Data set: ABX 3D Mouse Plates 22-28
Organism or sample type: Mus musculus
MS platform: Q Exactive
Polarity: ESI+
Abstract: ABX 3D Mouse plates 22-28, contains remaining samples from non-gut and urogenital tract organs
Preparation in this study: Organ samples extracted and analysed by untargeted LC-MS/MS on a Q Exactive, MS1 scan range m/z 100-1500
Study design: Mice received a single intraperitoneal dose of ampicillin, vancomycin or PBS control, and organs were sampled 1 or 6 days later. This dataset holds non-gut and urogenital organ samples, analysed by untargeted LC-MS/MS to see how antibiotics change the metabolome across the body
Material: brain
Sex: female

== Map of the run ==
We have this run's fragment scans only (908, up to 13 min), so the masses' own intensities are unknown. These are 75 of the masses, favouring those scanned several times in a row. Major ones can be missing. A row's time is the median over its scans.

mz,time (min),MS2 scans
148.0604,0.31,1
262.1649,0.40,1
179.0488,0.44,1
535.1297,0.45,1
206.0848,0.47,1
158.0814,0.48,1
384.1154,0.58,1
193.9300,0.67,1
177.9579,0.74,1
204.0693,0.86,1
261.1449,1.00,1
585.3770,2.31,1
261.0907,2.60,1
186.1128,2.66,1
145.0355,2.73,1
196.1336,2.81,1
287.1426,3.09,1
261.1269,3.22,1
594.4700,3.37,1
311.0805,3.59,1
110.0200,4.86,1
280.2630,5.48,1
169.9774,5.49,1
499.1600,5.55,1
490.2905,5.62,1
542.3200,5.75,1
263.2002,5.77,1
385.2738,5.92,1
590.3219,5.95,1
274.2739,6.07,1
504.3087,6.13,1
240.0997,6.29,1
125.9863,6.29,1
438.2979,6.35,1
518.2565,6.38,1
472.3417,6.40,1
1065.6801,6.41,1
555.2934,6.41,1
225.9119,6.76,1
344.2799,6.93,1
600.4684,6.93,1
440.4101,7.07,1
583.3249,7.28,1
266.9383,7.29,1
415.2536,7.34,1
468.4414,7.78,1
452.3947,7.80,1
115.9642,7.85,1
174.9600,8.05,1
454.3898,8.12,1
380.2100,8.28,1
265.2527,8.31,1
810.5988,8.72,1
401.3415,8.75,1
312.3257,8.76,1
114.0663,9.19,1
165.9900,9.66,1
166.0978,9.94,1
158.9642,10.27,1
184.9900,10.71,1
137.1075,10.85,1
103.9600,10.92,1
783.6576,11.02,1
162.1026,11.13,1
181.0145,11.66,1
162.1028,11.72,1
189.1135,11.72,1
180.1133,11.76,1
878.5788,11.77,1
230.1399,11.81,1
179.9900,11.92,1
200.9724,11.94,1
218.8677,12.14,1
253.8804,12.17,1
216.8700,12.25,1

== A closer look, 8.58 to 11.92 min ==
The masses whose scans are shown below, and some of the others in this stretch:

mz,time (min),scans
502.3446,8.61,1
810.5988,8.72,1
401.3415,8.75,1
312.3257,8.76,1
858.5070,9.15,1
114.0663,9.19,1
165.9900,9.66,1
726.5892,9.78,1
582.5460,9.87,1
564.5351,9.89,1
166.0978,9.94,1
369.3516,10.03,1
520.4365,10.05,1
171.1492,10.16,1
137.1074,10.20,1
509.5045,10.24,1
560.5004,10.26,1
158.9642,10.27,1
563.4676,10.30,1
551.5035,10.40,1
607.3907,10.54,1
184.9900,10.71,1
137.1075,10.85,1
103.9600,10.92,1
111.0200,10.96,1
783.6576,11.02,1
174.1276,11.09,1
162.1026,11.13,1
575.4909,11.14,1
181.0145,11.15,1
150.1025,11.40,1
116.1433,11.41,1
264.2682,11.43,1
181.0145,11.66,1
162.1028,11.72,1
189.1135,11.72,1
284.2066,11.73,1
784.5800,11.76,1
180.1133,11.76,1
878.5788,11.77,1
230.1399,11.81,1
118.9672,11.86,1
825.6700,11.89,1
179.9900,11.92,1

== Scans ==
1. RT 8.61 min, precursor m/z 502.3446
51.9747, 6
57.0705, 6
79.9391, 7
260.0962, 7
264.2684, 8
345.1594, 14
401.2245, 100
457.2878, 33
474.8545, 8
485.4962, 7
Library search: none. Formula candidates: C30H49NO3P+ 0.09. Mass differences fit C2H7N to 457.2878. Fragments with one fitting formula: 57.0705 C4H9+.

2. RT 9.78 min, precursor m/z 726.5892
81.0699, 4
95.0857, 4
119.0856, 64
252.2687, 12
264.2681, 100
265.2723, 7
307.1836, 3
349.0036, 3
hexosylceramide; HexCer 18:1;O2/18:1; C42H79NO8; [M+H]+.

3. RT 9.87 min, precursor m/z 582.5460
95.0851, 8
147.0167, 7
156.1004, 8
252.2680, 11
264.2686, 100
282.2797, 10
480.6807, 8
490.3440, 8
Probably Cer 36:1;O3, C36H71NO4, as [M+H]+. Estimated probability 0.90.

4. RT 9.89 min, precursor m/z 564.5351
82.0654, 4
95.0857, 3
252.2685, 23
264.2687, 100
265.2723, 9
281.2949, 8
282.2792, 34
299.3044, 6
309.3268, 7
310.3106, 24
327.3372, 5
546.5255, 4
The fragments point to ceramide: Cer 18:1;O2/18:1, C36H69NO3, [M+H]+.

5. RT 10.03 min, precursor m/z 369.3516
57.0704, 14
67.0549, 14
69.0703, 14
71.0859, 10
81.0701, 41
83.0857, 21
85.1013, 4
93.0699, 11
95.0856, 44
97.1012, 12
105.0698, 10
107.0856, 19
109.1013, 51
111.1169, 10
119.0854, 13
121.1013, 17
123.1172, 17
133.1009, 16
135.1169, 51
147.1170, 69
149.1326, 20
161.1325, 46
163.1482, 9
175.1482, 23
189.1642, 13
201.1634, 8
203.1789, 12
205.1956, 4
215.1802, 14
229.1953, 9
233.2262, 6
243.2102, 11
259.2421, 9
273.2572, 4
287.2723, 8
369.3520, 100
The ion is C27H45+. Estimated probability 1.00. Likely class: Steroids and steroid derivatives.

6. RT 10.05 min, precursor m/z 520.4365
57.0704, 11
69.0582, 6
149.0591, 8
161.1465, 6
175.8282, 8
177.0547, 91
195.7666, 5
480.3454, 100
C32H58NO4+; most likely C32H54O4 as [M+NH4]+. No structure assigned. Estimated probability 0.98. Likely class: Cinnamic acids and derivatives.
Ranked candidates for C32H54O4 [M+NH4]+: Docosyl trans-ferulate, CCCCCCCCCCCCCCCCCCCCCCOC(=O)C=Cc1ccc(O)c(OC)c1 (9%) | CCCCCCCCCCCCCCCCCCOC(=O)C=Cc1ccc(OCC(C)C)c(OC)c1 (in silico) (3%) | not listed (88%)

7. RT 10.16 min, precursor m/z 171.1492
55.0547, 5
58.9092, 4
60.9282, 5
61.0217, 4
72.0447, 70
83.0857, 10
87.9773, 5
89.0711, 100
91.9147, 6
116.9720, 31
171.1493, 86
C9H19N2O+; most likely C9H18N2O as [M+H]+. No structure assigned. Estimated probability 0.92.
Ranked candidates for C9H18N2O [M+H]+: 3-Cyclohexyl-1,1-dimethylurea, CN(C)C(=O)NC1CCCCC1 (42%) | not listed (58%)

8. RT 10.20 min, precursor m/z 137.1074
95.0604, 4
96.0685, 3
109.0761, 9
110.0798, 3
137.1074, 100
C8H13N2+; most likely C8H12N2 as [M+H]+. No structure assigned. Estimated probability 0.91.

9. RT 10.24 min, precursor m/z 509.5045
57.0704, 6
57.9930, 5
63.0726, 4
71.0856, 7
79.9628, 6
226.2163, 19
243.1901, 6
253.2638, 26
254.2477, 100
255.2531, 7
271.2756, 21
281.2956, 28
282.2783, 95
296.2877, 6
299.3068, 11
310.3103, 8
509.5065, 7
C32H65N2O2+; most likely C32H64N2O2 as [M+H]+. No structure assigned. Estimated probability 0.93.
Ranked candidates for C32H64N2O2 [M+H]+: N-[2-(tetradecanoylamino)ethyl]hexadecanamide, CCCCCCCCCCCCCCCC(=O)NCCNC(=O)CCCCCCCCCCCCC (50%) | not listed (50%)

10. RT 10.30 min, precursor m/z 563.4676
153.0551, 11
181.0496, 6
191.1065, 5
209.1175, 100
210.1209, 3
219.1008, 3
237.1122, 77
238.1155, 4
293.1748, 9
The ion is C35H63O5+. Estimated probability 0.98.

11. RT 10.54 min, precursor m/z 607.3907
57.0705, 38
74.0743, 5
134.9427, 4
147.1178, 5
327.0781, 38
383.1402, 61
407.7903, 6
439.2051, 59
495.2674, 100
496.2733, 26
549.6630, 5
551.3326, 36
C38H56O4P+; most likely C38H55O4P as [M+H]+. No structure assigned. Estimated probability 0.96. Likely class: Organic phosphoric acids and derivatives.
Ranked candidates for C38H55O4P [M+H]+: CC(C)(C)c1ccc(OP(=O)(Oc2ccc(C(C)(C)C)cc2C(C)(C)C)Oc2ccc(C(C)(C)C)cc2C(C)(C)C)cc1 (in silico) (15%) | (2-tert-butylphenyl) bis(2,4-ditert-butylphenyl) phosphate, CC(C)(C)c1ccc(OP(=O)(Oc2ccccc2C(C)(C)C)Oc2ccc(C(C)(C)C)cc2C(C)(C)C)c(C(C)(C)C)c1 (14%) | not listed (71%)

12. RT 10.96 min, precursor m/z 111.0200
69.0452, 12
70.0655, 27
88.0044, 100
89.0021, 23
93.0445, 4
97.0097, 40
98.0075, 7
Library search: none. No confident formula.

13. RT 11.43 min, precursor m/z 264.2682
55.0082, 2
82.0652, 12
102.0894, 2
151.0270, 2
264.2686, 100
C18H34N+; most likely C18H33N as [M+H]+. No structure assigned. Estimated probability 0.76.

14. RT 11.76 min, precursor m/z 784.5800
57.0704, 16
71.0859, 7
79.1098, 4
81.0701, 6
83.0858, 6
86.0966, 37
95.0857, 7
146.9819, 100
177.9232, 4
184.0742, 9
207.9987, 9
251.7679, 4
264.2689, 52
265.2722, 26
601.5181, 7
C42H84NNaO8P+; most likely C42H84NO8P as [M+Na]+. No structure assigned. A better scan would help confirm this. Estimated probability 0.72.

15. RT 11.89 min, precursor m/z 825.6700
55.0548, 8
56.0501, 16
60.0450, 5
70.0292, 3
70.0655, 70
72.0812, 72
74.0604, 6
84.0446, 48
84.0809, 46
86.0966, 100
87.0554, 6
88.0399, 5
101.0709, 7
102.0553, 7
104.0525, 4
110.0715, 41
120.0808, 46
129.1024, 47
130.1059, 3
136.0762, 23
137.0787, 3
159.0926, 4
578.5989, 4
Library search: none. No confident formula. Fragments with one fitting formula: 129.1024 C6H13N2O+, 86.0966 C5H12N+, 84.0446 C4H6NO+, 72.0812 C4H10N+, 70.0655 C4H8N+.

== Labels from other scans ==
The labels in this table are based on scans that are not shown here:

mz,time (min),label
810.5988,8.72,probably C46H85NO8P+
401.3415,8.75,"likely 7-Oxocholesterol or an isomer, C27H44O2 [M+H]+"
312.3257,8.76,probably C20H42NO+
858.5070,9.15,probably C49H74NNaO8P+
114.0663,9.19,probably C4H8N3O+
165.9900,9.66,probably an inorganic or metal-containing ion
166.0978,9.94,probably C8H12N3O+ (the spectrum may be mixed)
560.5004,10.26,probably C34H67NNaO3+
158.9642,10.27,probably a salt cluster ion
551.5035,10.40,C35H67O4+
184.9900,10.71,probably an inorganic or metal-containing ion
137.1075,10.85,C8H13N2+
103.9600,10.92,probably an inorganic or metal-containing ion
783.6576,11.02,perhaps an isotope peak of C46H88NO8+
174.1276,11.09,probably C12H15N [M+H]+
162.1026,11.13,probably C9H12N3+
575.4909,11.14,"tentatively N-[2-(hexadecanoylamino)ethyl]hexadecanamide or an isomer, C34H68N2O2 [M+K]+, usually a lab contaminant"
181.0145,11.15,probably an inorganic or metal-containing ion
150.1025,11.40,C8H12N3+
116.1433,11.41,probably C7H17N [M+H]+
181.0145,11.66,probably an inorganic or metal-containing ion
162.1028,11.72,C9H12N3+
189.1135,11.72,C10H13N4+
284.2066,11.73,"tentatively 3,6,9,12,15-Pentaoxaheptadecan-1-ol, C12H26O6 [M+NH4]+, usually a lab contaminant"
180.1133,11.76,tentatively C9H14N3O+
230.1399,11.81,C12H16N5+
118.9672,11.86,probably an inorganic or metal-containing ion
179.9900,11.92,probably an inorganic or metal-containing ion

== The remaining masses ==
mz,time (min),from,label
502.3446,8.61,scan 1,unlabelled
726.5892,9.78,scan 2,"HexCer 18:1;O2/18:1, C42H79NO8 [M+H]+"
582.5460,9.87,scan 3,"likely Cer 36:1;O3, C36H71NO4 [M+H]+"
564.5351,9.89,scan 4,"Cer 18:1;O2/18:1, C36H69NO3 [M+H]+"
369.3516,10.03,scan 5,C27H45+
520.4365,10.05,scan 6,probably C32H54O4 [M+NH4]+
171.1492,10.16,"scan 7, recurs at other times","probably C9H18N2O [M+H]+ (perhaps background, or a peak's tail)"
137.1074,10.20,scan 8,probably C8H12N2 [M+H]+
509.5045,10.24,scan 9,probably C32H64N2O2 [M+H]+
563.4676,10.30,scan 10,C35H63O5+
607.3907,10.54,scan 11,probably C38H55O4P [M+H]+
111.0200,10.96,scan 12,unlabelled
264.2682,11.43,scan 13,probably C18H33N [M+H]+
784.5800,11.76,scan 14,probably C42H84NO8P [M+Na]+
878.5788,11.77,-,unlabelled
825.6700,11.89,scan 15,unlabelled